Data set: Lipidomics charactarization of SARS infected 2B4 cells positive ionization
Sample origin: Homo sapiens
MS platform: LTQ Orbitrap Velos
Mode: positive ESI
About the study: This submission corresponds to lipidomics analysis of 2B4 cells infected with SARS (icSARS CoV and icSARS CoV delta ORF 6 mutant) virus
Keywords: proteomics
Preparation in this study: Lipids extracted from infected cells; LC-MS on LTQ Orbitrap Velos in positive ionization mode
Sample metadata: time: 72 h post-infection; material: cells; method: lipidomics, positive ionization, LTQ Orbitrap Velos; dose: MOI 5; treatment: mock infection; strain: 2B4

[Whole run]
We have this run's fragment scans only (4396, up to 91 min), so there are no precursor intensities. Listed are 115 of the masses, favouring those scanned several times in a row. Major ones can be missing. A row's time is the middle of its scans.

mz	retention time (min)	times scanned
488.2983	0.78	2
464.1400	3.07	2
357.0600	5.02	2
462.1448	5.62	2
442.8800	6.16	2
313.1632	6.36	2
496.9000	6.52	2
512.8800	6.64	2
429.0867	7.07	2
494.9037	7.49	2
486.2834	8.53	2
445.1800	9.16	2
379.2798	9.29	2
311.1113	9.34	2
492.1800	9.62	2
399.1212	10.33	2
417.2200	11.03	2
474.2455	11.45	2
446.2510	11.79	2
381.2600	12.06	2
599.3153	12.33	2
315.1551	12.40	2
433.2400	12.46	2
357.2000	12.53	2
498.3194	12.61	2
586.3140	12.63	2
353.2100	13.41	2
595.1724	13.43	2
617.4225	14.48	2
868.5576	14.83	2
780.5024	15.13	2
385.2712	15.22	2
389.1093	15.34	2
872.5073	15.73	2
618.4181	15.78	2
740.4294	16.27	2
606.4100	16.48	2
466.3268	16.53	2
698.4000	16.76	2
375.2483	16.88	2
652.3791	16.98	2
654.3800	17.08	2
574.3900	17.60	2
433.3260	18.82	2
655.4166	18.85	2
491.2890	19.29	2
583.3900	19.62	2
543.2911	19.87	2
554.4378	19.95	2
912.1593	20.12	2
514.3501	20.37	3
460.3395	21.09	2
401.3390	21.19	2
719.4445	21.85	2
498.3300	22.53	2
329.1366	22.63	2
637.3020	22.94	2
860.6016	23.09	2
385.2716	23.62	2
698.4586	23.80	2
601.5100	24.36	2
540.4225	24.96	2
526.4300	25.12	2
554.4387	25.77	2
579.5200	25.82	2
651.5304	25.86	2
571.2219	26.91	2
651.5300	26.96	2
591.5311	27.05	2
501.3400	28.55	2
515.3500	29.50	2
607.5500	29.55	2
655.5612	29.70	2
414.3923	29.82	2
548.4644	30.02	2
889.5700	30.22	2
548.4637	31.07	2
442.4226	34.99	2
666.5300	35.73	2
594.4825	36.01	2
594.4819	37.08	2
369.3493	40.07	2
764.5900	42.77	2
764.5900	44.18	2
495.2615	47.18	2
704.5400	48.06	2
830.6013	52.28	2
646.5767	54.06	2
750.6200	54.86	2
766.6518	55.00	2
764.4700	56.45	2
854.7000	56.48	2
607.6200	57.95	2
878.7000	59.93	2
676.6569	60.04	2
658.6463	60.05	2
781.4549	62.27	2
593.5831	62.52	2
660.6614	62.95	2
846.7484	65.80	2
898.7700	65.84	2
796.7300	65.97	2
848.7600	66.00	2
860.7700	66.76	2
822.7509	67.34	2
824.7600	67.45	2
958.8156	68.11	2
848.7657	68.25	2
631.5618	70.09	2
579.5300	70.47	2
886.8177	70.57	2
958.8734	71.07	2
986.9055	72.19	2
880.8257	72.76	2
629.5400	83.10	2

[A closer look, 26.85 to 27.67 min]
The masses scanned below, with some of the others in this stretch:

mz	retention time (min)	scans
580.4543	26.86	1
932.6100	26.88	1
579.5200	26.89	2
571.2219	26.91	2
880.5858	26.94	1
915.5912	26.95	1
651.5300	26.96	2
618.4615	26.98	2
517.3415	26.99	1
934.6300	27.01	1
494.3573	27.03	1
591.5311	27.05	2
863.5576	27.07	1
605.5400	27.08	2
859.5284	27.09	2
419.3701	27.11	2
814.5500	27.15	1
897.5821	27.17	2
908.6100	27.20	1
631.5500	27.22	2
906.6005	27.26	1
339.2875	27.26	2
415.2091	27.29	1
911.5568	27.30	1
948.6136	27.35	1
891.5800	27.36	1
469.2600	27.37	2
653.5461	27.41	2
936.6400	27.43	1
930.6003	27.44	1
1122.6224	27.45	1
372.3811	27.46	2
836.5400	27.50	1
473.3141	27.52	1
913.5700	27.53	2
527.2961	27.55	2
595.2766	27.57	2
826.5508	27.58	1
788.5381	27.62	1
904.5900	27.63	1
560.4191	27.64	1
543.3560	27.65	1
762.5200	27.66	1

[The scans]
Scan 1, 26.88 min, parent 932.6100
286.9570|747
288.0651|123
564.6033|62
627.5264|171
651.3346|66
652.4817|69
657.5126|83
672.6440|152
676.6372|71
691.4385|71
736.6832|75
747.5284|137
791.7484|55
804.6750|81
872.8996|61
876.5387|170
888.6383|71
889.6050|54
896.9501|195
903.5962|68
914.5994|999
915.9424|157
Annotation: Ion formula probably C49H89NO13P+. What was isolated is the M+2 isotope of that ion.

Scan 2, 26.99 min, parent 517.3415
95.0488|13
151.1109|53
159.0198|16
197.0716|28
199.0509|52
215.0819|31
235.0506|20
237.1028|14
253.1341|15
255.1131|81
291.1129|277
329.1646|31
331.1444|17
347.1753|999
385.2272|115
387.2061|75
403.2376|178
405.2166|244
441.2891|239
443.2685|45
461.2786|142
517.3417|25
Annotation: Ion formula probably C31H50O4P+. (p = 0.55).
Peak formulas, by exact mass:
  151.1109 C10H15O+
  199.0509 C9H12O3P+
  255.1131 C13H20O3P+
  291.1129 C16H20O3P+
  347.1753 C20H28O3P+
  387.2061 C23H32O3P+
  403.2376 C24H36O3P+
  405.2166 C23H34O4P+
  443.2685 C27H40O3P+
  461.2786 C27H42O4P+
  517.3417 C31H50O4P+ (precursor)

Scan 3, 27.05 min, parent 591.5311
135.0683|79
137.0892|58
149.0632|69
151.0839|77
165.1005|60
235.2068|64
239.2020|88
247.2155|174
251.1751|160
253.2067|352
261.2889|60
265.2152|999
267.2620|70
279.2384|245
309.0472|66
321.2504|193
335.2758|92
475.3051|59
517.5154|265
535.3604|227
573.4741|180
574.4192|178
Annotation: Ion formula probably C38H71O4+.

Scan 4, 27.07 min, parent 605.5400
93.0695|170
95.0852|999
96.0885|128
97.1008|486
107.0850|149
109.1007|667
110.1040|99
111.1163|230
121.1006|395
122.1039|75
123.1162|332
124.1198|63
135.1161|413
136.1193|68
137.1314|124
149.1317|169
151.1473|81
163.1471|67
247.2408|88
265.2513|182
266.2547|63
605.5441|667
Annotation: Low-mass fragments fit 163.1471 C12H19+, 151.1473 C11H19+, 149.1317 C11H17+, 137.1314 C10H17+, 135.1161 C10H15+, 123.1162 C9H15+, 121.1006 C9H13+, 111.1163 C8H15+, 109.1007 C8H13+, 107.0850 C8H11+, 97.1008 C7H13+, 95.0852 C7H11+, 93.0695 C7H9+.

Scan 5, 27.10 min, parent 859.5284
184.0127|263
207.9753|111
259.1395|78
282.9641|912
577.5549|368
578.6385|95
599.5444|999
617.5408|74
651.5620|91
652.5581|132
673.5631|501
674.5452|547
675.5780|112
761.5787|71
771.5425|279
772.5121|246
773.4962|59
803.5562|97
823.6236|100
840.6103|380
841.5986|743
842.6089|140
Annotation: Ion formula probably C43H81NaO13P+. A better scan would help confirm this.

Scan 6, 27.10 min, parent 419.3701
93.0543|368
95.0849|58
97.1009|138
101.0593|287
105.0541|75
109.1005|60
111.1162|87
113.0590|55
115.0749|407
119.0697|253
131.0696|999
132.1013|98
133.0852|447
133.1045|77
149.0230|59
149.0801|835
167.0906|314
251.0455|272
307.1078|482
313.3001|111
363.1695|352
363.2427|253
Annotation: C24H51O5+; most likely C24H50O5 as [M+H]+. No structure assigned. A better scan would help confirm this. (p = 0.83).
Peak formulas, by exact mass:
  93.0543 C3H9O3+
  95.0849 C7H11+
  97.1009 C7H13+
  101.0593 C5H9O2+
  105.0541 C4H9O3+
  109.1005 C8H13+
  111.1162 C8H15+
  113.0590 C6H9O2+
  115.0749 C6H11O2+
  119.0697 C5H11O3+
  131.0696 C6H11O3+
  149.0801 C6H13O4+
  167.0906 C6H15O5+
Ranked candidates for C24H50O5 [M+H]+:
  CC(C)CCCCCCCCCCCCCCCOCC(O)COCC(O)CO (0.14)
  CCCCCCC(C)CCCCCCCCCCOCC(O)COCC(O)CO (0.08)
  3-(2-hydroxy-3-octadecoxypropoxy)propane-1,2-diol, CCCCCCCCCCCCCCCCCCOCC(O)COCC(O)CO (0.07)
  other (0.71)

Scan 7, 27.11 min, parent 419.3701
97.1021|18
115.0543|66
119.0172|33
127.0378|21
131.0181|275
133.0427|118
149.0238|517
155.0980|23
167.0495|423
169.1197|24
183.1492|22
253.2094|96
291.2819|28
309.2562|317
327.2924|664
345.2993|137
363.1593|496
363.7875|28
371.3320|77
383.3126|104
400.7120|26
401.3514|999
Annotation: Composition C24H51O5+; not identified further. A better scan would help confirm this. Some main peaks are unassigned, so the spectrum may be mixed.

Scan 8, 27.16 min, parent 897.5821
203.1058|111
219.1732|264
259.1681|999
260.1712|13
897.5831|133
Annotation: Ion formula probably C49H86O12P+. This ion alone may not settle the call. (p = 0.61).
Peak formulas, by exact mass:
  203.1058 C13H15O2+
  219.1732 C15H23O+
  259.1681 C17H23O2+
  897.5831 C49H86O12P+ (precursor)

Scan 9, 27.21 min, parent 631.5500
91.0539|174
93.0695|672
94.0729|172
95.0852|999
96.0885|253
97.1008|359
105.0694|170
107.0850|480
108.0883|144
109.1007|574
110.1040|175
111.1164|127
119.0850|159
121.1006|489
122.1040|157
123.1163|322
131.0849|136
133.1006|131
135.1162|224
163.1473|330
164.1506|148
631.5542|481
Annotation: Low-mass fragments fit 163.1473 C12H19+, 135.1162 C10H15+, 133.1006 C10H13+, 131.0849 C10H11+, 123.1163 C9H15+, 121.1006 C9H13+, 119.0850 C9H11+, 111.1164 C8H15+, 109.1007 C8H13+, 107.0850 C8H11+, 105.0694 C8H9+, 97.1008 C7H13+, 95.0852 C7H11+, 93.0695 C7H9+, 91.0539 C7H7+. Commonly read as 91.0539 (benzyl or tropylium), though other structures fit.

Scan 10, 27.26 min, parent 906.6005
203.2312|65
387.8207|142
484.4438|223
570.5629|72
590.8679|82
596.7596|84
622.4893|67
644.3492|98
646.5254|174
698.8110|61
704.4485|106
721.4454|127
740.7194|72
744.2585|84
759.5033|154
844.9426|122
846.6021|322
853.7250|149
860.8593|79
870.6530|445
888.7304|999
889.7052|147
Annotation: Ion formula probably C47H89NO13P+. This ion alone may not settle the call. Some main peaks are unassigned, so the spectrum may be mixed.

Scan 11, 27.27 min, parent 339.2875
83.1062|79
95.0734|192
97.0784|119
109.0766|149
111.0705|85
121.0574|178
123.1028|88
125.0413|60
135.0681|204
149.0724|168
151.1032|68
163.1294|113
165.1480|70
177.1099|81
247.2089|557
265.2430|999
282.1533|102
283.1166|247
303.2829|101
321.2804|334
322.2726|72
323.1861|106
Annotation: Composition C21H39O3+; not identified further. A better scan would help confirm this. Some main peaks are unassigned, so the spectrum may be mixed.

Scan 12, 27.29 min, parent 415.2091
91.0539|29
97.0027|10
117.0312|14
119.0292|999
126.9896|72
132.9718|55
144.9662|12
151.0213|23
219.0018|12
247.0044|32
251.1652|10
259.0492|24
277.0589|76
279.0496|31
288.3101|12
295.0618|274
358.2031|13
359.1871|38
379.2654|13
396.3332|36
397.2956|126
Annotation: Composition C24H31O6+; not identified further. A better scan would help confirm this. Some main peaks are unassigned, so the spectrum may be mixed.

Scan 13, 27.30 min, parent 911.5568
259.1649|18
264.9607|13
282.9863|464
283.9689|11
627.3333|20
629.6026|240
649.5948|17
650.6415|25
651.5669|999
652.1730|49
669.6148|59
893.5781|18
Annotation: Likely the lipid PI 38:3 (C47H85O13P, [M+Na]+). A better scan would help confirm this. (p = 0.71).
Peak formulas, by exact mass:
  629.6026 C39H81O5+

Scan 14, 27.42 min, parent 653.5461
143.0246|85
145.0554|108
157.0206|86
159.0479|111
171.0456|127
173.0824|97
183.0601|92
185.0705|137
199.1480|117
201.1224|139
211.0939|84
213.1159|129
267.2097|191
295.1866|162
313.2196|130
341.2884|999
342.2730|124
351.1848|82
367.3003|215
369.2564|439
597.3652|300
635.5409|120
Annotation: Composition C43H73O4+; not identified further. A better scan would help confirm this. Some main peaks are unassigned, so the spectrum may be mixed.

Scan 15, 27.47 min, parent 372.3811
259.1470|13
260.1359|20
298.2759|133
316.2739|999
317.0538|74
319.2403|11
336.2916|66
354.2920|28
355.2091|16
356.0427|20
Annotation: Composition C23H50NO2+; not identified further. A better scan would help confirm this. Some main peaks are unassigned, so the spectrum may be mixed.

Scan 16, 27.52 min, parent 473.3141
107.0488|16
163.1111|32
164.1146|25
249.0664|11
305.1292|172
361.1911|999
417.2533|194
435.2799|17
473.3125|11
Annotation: Ion formula probably C29H46O3P+. (p = 0.72).
Peak formulas, by exact mass:
  305.1292 C17H22O3P+
  361.1911 C21H30O3P+
  417.2533 C25H38O3P+
  473.3125 C29H46O3P+ (precursor)

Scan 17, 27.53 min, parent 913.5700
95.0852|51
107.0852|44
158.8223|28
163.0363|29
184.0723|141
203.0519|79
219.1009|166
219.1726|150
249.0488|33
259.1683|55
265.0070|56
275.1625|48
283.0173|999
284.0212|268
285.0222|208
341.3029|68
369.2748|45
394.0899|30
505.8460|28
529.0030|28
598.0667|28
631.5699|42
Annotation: Ion formula probably C47H87NaO13P+. (p = 0.69).
Peak formulas, by exact mass:
  95.0852 C7H11+
  107.0852 C8H11+
  203.0519 C6H12NaO6+
  219.1009 C13H15O3+
  219.1726 C15H23O+
  259.1683 C17H23O2+
  265.0070 C6H11NaO8P+
  275.1625 C17H23O3+
  283.0173 C6H13NaO9P+
  341.3029 C21H41O3+

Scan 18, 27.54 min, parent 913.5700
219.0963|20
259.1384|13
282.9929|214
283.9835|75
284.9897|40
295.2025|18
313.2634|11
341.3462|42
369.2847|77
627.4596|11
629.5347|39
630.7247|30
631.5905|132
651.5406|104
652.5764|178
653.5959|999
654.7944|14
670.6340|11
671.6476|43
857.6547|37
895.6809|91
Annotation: C47H87NaO13P+; most likely C47H87O13P as [M+Na]+. No structure assigned. A better scan would help confirm this. (p = 0.76).
Peak formulas, by exact mass:
  651.5406 C38H77NaO4P+
  652.5764 C44H76O3+•

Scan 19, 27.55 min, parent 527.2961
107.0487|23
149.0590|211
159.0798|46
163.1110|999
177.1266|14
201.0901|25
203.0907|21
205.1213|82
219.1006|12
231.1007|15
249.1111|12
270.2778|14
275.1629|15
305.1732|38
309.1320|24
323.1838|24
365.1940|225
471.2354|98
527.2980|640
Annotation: C31H43O7+; most likely C31H42O7 as [M+H]+. No structure assigned. (p = 0.86).
Peak formulas, by exact mass:
  149.0590 C9H9O2+
  159.0798 C11H11O+
  163.1110 C11H15O+
  205.1213 C13H17O2+
  365.1940 C20H29O6+
  471.2354 C27H35O7+
  527.2980 C31H43O7+ (precursor)
Ranked candidates:
  CC(C)(C)c1cc(CCC(=O)OCC2(COC(=O)CCc3ccc(O)c(C(C)(C)C)c3)COC2)ccc1O as [M+H]+ (in silico) (0.17)
  CC(C)(C)c1cc(CCC(=O)OCC(CO)(CO)COC(=O)CCc2ccc(O)c(C(C)(C)C)c2)ccc1O as [M+H-H2O]+ (0.10)
  other (0.73)

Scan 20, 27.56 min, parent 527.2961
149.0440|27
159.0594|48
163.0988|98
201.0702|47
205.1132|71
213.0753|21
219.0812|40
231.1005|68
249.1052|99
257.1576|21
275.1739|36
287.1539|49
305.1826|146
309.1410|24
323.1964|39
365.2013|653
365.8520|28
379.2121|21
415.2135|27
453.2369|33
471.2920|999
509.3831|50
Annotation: Ion formula probably C31H43O7+. A better scan would help confirm this. Some main peaks are unassigned, so the spectrum may be mixed.

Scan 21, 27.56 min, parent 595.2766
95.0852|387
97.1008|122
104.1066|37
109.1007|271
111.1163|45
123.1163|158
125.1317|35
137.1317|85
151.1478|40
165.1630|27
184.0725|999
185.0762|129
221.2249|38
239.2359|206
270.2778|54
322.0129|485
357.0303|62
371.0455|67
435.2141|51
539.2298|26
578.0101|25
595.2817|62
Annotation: Low-mass fragments fit 137.1317 C10H17+, 123.1163 C9H15+, 109.1007 C8H13+, 97.1008 C7H13+, 95.0852 C7H11+. Candidate ion formulas, none certain: C36H39N2O6+ 0.19.

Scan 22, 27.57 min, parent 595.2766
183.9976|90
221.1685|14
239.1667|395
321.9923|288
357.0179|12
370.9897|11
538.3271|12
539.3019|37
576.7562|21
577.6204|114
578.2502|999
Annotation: Neutral losses: NH3 to 578.2502. Candidate ion formulas, none certain: C28H43N4O8S+ 0.43.

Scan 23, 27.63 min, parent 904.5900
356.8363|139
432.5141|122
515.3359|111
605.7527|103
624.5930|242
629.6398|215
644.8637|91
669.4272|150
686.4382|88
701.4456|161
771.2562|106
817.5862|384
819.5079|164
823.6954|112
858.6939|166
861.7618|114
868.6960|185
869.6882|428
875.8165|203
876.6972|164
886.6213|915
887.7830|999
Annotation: Ion formula probably C47H87NO13P+. A better scan would help confirm this. Some main peaks are unassigned, so the spectrum may be mixed.

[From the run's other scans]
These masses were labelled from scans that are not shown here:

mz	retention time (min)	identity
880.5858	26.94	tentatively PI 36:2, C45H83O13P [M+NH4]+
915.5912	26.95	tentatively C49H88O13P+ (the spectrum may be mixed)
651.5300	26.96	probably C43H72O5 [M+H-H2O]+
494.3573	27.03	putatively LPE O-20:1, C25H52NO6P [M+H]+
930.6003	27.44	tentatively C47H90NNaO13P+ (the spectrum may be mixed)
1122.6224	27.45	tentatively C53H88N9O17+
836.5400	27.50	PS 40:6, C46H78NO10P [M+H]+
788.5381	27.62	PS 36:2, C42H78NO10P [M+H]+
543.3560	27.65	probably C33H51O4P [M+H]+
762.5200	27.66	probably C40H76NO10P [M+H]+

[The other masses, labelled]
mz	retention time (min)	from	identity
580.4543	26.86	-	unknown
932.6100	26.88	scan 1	perhaps an isotope peak of C49H89NO13P+
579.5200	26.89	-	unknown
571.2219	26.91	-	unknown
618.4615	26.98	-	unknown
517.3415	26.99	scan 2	tentatively C31H50O4P+
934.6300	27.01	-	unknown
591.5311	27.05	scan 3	tentatively C38H71O4+
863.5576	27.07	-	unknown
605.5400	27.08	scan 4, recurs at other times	unknown (perhaps background, or a peak's tail)
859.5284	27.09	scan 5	tentatively C43H81NaO13P+
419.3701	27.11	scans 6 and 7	probably C24H50O5 [M+H]+
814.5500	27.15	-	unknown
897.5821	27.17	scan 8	tentatively C49H86O12P+
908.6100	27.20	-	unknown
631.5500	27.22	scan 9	unknown
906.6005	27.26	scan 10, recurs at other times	tentatively C47H89NO13P+ (the spectrum may be mixed) (perhaps background, or a peak's tail)
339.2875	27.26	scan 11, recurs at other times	probably C21H39O3+ (the spectrum may be mixed) (perhaps background, or a peak's tail)
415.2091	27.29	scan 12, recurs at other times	probably C24H31O6+ (the spectrum may be mixed) (perhaps background, or a peak's tail)
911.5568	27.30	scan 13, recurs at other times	likely PI 38:3, C47H85O13P [M+Na]+ (perhaps background, or a peak's tail)
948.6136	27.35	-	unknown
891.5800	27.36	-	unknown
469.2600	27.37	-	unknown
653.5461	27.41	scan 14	probably C43H73O4+ (the spectrum may be mixed)
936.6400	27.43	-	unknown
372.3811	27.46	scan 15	probably C23H50NO2+ (the spectrum may be mixed)
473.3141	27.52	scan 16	tentatively C29H46O3P+
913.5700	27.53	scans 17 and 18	probably C47H87O13P [M+Na]+
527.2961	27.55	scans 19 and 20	probably C31H42O7 [M+H]+
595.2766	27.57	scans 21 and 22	unknown
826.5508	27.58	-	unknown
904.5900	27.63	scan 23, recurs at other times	tentatively C47H87NO13P+ (the spectrum may be mixed) (perhaps background, or a peak's tail)
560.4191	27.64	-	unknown